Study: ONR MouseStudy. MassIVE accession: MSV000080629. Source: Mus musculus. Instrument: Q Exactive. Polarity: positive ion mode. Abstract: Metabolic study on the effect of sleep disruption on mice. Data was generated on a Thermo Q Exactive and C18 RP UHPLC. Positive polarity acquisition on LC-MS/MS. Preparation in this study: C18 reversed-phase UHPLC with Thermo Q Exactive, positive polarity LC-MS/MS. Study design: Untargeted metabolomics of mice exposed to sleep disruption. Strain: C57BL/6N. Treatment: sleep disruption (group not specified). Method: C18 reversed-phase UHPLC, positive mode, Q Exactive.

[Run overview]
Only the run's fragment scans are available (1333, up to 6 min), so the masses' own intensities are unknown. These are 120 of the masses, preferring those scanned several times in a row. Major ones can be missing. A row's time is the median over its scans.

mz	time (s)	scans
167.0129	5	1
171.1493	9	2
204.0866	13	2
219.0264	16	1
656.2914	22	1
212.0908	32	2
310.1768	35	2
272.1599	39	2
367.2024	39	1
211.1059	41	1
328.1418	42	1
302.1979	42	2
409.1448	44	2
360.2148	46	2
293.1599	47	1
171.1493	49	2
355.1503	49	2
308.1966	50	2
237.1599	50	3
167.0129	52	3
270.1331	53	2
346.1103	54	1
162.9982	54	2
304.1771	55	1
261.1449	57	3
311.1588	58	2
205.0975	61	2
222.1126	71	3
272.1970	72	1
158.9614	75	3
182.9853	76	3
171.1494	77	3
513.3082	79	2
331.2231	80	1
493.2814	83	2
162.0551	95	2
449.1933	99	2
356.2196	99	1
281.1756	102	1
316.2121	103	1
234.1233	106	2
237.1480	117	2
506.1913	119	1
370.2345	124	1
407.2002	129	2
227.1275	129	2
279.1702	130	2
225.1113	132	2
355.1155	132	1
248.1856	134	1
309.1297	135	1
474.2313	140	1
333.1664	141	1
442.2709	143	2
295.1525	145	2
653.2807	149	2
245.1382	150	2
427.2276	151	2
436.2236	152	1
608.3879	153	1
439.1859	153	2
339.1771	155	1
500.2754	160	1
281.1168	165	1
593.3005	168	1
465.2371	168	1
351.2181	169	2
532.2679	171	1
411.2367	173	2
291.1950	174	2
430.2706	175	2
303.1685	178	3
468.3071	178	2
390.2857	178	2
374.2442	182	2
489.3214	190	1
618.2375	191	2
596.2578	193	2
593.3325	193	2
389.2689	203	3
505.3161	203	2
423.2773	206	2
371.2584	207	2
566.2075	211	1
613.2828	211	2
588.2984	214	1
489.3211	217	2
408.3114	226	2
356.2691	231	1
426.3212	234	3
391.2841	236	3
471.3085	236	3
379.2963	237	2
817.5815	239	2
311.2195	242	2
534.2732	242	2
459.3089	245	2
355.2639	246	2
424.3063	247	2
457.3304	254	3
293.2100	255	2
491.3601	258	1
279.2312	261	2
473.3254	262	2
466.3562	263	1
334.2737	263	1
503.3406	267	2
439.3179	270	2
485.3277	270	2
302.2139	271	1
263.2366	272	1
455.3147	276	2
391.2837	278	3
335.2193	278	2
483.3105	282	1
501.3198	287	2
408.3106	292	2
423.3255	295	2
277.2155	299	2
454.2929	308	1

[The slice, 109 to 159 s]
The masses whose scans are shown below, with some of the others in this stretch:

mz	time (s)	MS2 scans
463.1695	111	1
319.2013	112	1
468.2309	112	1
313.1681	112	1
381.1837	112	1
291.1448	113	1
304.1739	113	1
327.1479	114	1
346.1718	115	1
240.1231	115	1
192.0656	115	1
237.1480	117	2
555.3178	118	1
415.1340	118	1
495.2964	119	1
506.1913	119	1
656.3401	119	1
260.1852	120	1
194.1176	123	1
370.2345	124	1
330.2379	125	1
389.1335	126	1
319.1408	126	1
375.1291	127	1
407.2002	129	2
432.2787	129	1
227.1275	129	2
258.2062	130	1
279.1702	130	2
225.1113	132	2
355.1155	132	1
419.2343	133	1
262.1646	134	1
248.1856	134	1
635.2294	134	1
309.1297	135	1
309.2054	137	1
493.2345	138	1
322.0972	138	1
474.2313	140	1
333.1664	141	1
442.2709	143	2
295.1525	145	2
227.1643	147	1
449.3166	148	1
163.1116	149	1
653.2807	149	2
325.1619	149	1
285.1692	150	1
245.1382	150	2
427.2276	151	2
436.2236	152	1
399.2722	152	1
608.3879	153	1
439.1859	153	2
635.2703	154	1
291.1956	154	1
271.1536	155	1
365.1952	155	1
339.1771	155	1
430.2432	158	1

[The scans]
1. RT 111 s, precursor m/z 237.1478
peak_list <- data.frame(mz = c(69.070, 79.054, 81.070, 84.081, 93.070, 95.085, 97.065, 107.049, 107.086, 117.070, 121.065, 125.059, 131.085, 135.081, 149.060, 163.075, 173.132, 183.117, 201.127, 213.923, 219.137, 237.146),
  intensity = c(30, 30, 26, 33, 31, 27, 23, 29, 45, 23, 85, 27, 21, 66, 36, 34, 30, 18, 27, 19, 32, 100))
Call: Neutral losses: H2O to 219.137, 2 H2O to 201.127, 3 H2O to 183.117, CH2O2 + H2O to 173.132. By mass alone: 173.132 C13H17+, 131.085 C10H11+, 117.070 C9H9+, 107.086 C8H11+, 95.085 C7H11+, 93.070 C7H9+, 84.081 C5H10N+, 81.070 C6H9+, 79.054 C6H7+, 69.070 C5H9+.

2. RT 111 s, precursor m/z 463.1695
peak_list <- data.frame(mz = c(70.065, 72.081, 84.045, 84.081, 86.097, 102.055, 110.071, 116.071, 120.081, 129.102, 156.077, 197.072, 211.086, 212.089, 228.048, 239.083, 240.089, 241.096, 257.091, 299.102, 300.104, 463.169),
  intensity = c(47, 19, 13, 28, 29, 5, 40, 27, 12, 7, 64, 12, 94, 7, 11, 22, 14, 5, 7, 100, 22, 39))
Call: Likely metal adduct ion. Confidence 0.65.

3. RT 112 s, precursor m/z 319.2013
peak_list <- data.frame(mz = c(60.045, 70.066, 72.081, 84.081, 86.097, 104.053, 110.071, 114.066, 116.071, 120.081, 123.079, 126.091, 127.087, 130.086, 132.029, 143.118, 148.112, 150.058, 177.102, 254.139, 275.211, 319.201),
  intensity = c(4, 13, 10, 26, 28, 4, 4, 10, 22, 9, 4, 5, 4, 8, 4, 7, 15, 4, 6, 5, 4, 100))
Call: Ion formula probably C18H27N2O3+. Confidence 0.50.
Peak assignments: 319.201 precursor; 275.211 C17H27N2O+ (loss of CO2); 177.102 C10H13N2O+ (loss of C8H14O2); 148.112 C10H14N+ (loss of C8H13NO3); 143.118 C7H15N2O+ (loss of C11H12O2); 130.086 C6H12NO2+ (loss of C12H15NO); 127.087 C6H11N2O+ (loss of C12H16O2); 126.091 C7H12NO+ (loss of C11H15NO2); 120.081 C8H10N+ (loss of C10H17NO3); 116.071 C5H10NO2+; 86.097 C5H12N+; 84.081 C5H10N+; 72.081 C4H10N+; 70.066 C4H8N+; 60.045 C2H6NO+

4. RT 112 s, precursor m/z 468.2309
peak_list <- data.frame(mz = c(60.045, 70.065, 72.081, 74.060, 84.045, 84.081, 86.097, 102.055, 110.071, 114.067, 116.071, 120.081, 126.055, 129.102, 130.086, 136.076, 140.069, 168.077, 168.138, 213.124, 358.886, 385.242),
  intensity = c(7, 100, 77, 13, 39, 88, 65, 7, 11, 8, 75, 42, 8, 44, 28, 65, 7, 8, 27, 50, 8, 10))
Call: By mass alone: 120.081 C8H10N+, 116.071 C5H10NO2+, 102.055 C4H8NO2+, 86.097 C5H12N+, 84.081 C5H10N+, 84.045 C4H6NO+, 74.060 C3H8NO+, 72.081 C4H10N+, 70.065 C4H8N+, 60.045 C2H6NO+. Candidate ion formulas, none certain: C26H34N3O3S+, score 0.22.

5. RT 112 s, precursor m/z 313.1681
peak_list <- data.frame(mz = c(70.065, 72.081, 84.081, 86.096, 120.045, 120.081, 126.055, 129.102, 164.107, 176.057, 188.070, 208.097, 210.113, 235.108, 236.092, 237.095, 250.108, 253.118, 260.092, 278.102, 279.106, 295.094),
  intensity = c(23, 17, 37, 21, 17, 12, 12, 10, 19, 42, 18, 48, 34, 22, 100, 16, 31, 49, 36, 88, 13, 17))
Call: By mass alone: 126.055 C6H8NO2+, 120.081 C8H10N+, 86.096 C5H12N+, 84.081 C5H10N+, 72.081 C4H10N+, 70.065 C4H8N+.

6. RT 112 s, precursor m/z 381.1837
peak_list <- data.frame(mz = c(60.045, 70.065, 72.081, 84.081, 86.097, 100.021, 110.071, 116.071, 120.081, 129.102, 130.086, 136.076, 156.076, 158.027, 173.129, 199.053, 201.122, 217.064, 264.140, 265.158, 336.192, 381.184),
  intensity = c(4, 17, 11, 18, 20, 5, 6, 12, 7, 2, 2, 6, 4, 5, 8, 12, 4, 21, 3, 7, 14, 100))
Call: Neutral losses: C6H12O6 to 201.122. By mass alone: 156.076 C6H10N3O2+, 120.081 C8H10N+, 116.071 C5H10NO2+, 110.071 C5H8N3+, 86.097 C5H12N+, 84.081 C5H10N+, 72.081 C4H10N+, 70.065 C4H8N+, 60.045 C2H6NO+. Candidate ion formulas, none certain: C19H29N2O4S+, score 0.19.

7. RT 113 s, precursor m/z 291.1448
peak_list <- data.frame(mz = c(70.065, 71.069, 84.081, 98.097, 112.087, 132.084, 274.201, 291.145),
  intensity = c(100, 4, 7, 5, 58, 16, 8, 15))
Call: Ion formula probably C14H19N4O3+. The call may need more than this one scan. Confidence 0.63.
Chance of each structure for C14H18N4O3 [M+H]+: N=C(N)NCC(O)CC(=O)NC(=O)C=Cc1ccccc1 (in silico): 0.11; not listed: 0.89
Peak assignments: 291.145 precursor; 112.087 C5H10N3+ (loss of C9H9NO3); 98.097 C6H12N+ (loss of C8H7N3O3); 84.081 C5H10N+; 70.065 C4H8N+

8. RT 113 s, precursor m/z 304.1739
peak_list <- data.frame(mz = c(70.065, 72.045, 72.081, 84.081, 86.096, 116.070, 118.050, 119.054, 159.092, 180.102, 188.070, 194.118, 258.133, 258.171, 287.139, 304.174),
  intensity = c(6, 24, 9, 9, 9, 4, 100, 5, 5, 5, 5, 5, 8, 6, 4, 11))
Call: Ion formula probably C14H26NO6+. Confidence 0.62.
Chance of each structure for C14H25NO6 [M+H]+: CC(C)(C)OC(=O)CN(CC(=O)O)CC(=O)OC(C)(C)C: 0.22; not listed: 0.78
Peak assignments: 304.174 precursor; 258.171 C13H24NO4+ (loss of CH2O2); 258.133 C12H20NO5+ (loss of C2H6O); 194.118 C11H16NO2+; 188.070 C11H10NO2+; 118.050 C4H8NO3+ (loss of C10H18O3); 116.070 C5H10NO2+ (loss of C9H16O4); 86.096 C5H12N+; 84.081 C5H10N+; 72.081 C4H10N+; 72.045 C3H6NO+; 70.065 C4H8N+

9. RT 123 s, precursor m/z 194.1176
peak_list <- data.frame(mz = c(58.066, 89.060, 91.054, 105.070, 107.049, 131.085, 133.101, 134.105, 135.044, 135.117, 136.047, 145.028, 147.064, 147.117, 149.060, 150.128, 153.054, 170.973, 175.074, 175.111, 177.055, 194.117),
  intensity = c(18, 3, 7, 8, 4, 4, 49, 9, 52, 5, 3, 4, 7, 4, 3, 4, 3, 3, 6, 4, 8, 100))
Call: Ion C11H16NO2+, likely [M+H]+ of C11H15NO2; structure open. Confidence 0.85.
Peak assignments: 194.117 precursor; 150.128 C10H16N+ (loss of CO2); 149.060 C9H9O2+ (loss of C2H7N); 135.117 C10H15+ (loss of CHNO2); 135.044 C8H7O2+ (loss of C3H9N); 133.101 C10H13+ (loss of CH3NO2); 131.085 C10H11+ (loss of CH5NO2); 107.049 C7H7O+ (loss of C4H9NO); 105.070 C8H9+ (loss of C3H7NO2); 91.054 C7H7+ (loss of C4H9NO2); 58.066 C3H8N+ (loss of C8H8O2)

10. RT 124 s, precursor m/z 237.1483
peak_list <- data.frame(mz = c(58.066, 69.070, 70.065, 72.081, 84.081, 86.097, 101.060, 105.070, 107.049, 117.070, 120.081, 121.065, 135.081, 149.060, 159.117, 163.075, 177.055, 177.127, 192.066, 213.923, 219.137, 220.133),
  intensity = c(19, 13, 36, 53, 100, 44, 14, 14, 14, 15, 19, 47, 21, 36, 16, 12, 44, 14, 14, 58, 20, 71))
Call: Neutral losses: H2O to 219.137, C2H4O2 to 177.127. By mass alone: 159.117 C12H15+, 117.070 C9H9+, 105.070 C8H9+, 86.097 C5H12N+, 84.081 C5H10N+, 72.081 C4H10N+, 70.065 C4H8N+, 69.070 C5H9+, 58.066 C3H8N+.

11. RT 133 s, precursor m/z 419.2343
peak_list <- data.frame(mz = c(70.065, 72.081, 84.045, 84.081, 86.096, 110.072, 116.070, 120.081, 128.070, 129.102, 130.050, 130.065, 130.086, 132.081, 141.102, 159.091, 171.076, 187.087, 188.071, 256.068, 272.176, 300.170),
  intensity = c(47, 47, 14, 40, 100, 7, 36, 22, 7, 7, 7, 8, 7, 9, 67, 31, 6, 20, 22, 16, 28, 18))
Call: Ion formula probably C18H35N4O5S+. The call may need more than this one scan. Confidence 0.61.
Peak assignments: 300.170 C17H22N3O2+; 272.176 C16H22N3O+; 188.071 C11H10NO2+; 187.087 C11H11N2O+; 171.076 C7H11N2O3+; 159.091 C10H11N2+; 141.102 C7H13N2O+; 132.081 C9H10N+; 130.086 C6H12NO2+; 130.065 C9H8N+; 130.050 C5H8NO3+; 129.102 C6H13N2O+; 128.070 C6H10NO2+; 120.081 C8H10N+; 116.070 C5H10NO2+; 110.072 C5H8N3+; 86.096 C5H12N+; 84.081 C5H10N+; 84.045 C4H6NO+; 72.081 C4H10N+; 70.065 C4H8N+

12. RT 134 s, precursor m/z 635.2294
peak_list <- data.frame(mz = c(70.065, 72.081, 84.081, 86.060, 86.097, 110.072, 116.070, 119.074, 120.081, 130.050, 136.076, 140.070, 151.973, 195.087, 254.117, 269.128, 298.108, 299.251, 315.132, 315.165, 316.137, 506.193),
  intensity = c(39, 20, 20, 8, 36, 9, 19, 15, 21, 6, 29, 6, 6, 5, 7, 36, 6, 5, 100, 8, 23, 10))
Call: By mass alone: 130.050 C5H8NO3+, 120.081 C8H10N+, 116.070 C5H10NO2+, 86.097 C5H12N+, 86.060 C4H8NO+, 84.081 C5H10N+, 72.081 C4H10N+, 70.065 C4H8N+.

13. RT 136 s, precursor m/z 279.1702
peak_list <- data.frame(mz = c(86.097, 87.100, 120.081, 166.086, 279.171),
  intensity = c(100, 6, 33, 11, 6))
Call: Tentatively H-Leu-Phe-OH, CC(C)CC(N)C(=O)NC(Cc1ccccc1)C(=O)O or a related isomer (C15H22N2O3, [M+H]+). Confidence 0.53.
Peak assignments: 279.171 precursor; 166.086 C9H12NO2+ (loss of C6H11NO); 120.081 C8H10N+ (loss of C7H13NO3); 86.097 C5H12N+ (loss of C10H11NO3)

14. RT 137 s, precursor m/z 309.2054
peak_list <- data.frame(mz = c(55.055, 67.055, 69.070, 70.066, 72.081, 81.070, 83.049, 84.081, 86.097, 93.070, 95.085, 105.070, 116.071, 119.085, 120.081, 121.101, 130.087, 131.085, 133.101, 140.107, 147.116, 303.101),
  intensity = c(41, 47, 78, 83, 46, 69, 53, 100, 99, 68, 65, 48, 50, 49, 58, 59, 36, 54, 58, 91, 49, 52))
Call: By mass alone: 147.116 C11H15+, 133.101 C10H13+, 131.085 C10H11+, 130.087 C6H12NO2+, 120.081 C8H10N+, 119.085 C9H11+, 116.071 C5H10NO2+, 105.070 C8H9+, 95.085 C7H11+, 93.070 C7H9+, 86.097 C5H12N+, 84.081 C5H10N+, 81.070 C6H9+, 72.081 C4H10N+, 70.066 C4H8N+, 69.070 C5H9+, 67.055 C5H7+, 55.055 C4H7+.

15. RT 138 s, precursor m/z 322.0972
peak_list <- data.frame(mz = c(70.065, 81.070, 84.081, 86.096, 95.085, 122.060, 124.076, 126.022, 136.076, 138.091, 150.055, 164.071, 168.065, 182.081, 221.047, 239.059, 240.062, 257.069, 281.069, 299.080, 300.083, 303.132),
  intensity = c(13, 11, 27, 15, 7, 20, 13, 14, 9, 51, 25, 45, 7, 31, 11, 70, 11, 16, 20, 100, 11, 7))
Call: By mass alone: 95.085 C7H11+, 86.096 C5H12N+, 84.081 C5H10N+, 81.070 C6H9+, 70.065 C4H8N+.

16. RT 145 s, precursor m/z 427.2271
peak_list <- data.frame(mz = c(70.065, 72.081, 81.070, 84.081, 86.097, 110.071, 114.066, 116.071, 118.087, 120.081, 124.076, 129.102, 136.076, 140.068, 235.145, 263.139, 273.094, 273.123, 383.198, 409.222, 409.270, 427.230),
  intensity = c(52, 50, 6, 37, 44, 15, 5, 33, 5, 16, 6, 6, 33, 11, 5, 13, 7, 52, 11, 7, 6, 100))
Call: By mass alone: 120.081 C8H10N+, 118.087 C5H12NO2+, 116.071 C5H10NO2+, 86.097 C5H12N+, 84.081 C5H10N+, 81.070 C6H9+, 72.081 C4H10N+, 70.065 C4H8N+.

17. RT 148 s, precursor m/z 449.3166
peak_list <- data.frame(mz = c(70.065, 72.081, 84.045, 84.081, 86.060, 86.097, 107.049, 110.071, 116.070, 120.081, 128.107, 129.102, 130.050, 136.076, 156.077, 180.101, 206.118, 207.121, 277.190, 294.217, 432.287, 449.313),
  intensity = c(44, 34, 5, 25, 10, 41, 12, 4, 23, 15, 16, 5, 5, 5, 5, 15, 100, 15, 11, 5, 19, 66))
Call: Candidate ion formulas, none certain: C29H41N2O2+, score 0.74. Assuming C29H41N2O2+: fragment formulas: 432.287 C29H38NO2+, 277.190 C16H25N2O2+, 206.118 C12H16NO2+, 180.101 C10H14NO2+, 136.076 C8H10NO+, 129.102 C6H13N2O+, 128.107 C7H14NO+, 120.081 C8H10N+, 116.070 C5H10NO2+, 107.049 C7H7O+, 86.097 C5H12N+, 86.060 C4H8NO+, 84.081 C5H10N+, 84.045 C4H6NO+, 72.081 C4H10N+, 70.065 C4H8N+.

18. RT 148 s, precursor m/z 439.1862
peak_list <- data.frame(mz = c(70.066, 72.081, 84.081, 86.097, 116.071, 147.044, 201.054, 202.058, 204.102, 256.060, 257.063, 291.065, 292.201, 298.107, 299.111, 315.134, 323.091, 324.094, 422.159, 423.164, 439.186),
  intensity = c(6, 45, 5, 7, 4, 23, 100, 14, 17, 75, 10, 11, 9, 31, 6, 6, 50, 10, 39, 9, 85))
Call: Ion C24H27N2O6+, likely [M+H]+ of C24H26N2O6; structure open. Confidence 0.86.
Peak assignments: 439.186 precursor; 422.159 C24H24NO6+ (loss of NH3); 323.091 C19H15O5+ (loss of C5H12N2O); 315.134 C17H19N2O4+ (loss of C7H8O2); 298.107 C17H16NO4+ (loss of C7H11NO2); 291.065 C18H11O4+ (loss of C6H16N2O2); 256.060 C14H10NO4+ (loss of C10H17NO2); 204.102 C12H14NO2+; 201.054 C12H9O3+; 147.044 C9H7O2+; 116.071 C5H10NO2+; 86.097 C5H12N+; 84.081 C5H10N+; 72.081 C4H10N+; 70.066 C4H8N+

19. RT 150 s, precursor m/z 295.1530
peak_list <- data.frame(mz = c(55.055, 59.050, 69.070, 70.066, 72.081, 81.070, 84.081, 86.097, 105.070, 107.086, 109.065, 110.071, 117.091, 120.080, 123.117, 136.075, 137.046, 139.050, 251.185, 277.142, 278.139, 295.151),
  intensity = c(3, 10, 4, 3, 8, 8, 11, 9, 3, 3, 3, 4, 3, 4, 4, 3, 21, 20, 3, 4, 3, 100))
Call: Neutral losses: H2O to 277.142. By mass alone: 123.117 C9H15+, 120.080 C8H10N+, 107.086 C8H11+, 105.070 C8H9+, 86.097 C5H12N+, 84.081 C5H10N+, 81.070 C6H9+, 72.081 C4H10N+, 70.066 C4H8N+, 69.070 C5H9+, 59.050 C3H7O+, 55.055 C4H7+.

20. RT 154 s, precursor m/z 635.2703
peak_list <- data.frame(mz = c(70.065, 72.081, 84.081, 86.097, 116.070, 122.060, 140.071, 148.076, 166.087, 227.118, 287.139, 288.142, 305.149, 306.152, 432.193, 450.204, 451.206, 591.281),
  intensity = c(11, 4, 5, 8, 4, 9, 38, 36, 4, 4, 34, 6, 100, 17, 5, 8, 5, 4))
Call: Ion C33H39N4O9+, likely [M+H]+ of C33H38N4O9; structure open. This scan alone may not settle the call. Confidence 0.84.
Peak assignments: 591.281 C32H39N4O7+ (loss of CO2); 451.206 C22H31N2O8+ (loss of C11H8N2O); 432.193 C25H26N3O4+; 305.149 C16H21N2O4+; 287.139 C16H19N2O3+; 227.118 C14H15N2O+; 166.087 C9H12NO2+; 148.076 C9H10NO+; 140.071 C7H10NO2+; 122.060 C7H8NO+; 116.070 C5H10NO2+; 86.097 C5H12N+; 84.081 C5H10N+; 72.081 C4H10N+; 70.065 C4H8N+

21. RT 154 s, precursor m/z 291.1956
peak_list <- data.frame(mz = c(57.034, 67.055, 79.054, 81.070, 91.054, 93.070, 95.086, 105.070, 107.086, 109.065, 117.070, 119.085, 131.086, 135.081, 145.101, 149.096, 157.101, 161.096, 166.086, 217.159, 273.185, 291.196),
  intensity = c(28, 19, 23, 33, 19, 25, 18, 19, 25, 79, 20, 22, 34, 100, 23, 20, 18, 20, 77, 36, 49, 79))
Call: Neutral losses: H2O to 273.185. By mass alone: 157.101 C12H13+, 145.101 C11H13+, 131.086 C10H11+, 119.085 C9H11+, 117.070 C9H9+, 107.086 C8H11+, 105.070 C8H9+, 95.086 C7H11+, 93.070 C7H9+, 91.054 C7H7+, 81.070 C6H9+, 79.054 C6H7+, 67.055 C5H7+, 57.034 C3H5O+.

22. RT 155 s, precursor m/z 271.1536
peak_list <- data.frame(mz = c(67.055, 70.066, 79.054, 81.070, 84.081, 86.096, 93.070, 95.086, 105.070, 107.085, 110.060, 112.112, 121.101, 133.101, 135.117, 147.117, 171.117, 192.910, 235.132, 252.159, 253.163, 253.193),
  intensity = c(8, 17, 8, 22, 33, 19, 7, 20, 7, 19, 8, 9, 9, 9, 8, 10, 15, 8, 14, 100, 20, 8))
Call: Neutral losses: 2 H2O to 235.132. By mass alone: 171.117 C13H15+, 147.117 C11H15+, 135.117 C10H15+, 133.101 C10H13+, 112.112 C7H14N+, 107.085 C8H11+, 105.070 C8H9+, 95.086 C7H11+, 93.070 C7H9+, 86.096 C5H12N+, 84.081 C5H10N+, 81.070 C6H9+, 79.054 C6H7+, 70.066 C4H8N+, 67.055 C5H7+.

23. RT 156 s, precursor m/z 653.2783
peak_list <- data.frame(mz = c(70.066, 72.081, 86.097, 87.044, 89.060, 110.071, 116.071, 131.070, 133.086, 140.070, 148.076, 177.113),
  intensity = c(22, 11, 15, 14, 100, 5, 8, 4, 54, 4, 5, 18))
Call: By mass alone: 116.071 C5H10NO2+, 89.060 C4H9O2+, 87.044 C4H7O2+, 86.097 C5H12N+, 72.081 C4H10N+, 70.066 C4H8N+.

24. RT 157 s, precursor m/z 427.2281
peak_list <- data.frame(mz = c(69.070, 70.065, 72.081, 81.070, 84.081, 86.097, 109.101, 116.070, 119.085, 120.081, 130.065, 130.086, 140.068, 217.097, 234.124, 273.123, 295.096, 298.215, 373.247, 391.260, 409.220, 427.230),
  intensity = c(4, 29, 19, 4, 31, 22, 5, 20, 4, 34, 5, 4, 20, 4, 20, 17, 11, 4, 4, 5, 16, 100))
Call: By mass alone: 130.065 C9H8N+, 120.081 C8H10N+, 119.085 C9H11+, 116.070 C5H10NO2+, 109.101 C8H13+, 86.097 C5H12N+, 84.081 C5H10N+, 81.070 C6H9+, 72.081 C4H10N+, 70.065 C4H8N+, 69.070 C5H9+.

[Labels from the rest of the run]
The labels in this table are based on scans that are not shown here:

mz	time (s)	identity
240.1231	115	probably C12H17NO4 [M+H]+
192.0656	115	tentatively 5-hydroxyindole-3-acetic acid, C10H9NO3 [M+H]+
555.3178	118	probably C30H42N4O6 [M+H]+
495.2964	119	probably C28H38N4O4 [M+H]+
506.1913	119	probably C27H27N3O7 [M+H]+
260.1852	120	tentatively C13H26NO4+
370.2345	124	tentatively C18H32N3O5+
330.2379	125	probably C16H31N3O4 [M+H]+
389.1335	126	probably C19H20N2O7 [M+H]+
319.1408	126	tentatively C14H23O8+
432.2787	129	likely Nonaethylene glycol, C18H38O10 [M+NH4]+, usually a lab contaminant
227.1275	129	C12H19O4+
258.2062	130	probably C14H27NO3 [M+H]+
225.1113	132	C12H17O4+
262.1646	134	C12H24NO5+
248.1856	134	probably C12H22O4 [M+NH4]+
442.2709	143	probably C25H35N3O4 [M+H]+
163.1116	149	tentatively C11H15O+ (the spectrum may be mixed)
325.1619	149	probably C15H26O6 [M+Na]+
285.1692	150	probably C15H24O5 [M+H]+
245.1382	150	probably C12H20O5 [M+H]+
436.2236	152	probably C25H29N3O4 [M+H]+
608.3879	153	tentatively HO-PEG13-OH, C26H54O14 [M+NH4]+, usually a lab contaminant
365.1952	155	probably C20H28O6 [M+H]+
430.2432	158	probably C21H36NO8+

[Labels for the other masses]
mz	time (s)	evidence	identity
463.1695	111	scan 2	probably a metal adduct ion
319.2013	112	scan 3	tentatively C18H27N2O3+
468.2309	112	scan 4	no label
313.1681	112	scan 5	no label
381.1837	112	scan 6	no label
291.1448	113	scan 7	tentatively C14H19N4O3+
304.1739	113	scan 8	tentatively C14H26NO6+
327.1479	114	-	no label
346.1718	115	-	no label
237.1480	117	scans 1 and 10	no label
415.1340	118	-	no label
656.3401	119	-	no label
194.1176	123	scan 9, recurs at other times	probably C11H15NO2 [M+H]+ (perhaps background, or a peak's tail)
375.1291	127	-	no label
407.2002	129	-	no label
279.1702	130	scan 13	tentatively H-Leu-Phe-OH or an isomer, C15H22N2O3 [M+H]+
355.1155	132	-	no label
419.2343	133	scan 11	tentatively C18H35N4O5S+
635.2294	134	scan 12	no label
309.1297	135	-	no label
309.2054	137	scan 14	no label
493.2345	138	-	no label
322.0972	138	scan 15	no label
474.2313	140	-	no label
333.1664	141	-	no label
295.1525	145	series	likely a PEG-type polymer or detergent, in a series 44.026 Da apart in neutral mass
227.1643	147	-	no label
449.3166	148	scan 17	no label
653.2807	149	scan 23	no label
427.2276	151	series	likely a PEG-type polymer or detergent, in a series 44.026 Da apart in neutral mass
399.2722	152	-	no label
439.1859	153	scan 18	probably C24H26N2O6 [M+H]+
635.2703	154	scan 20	probably C33H38N4O9 [M+H]+
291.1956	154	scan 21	no label
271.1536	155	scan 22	no label
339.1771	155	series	likely a PEG-type polymer or detergent, in a series 44.026 Da apart in neutral mass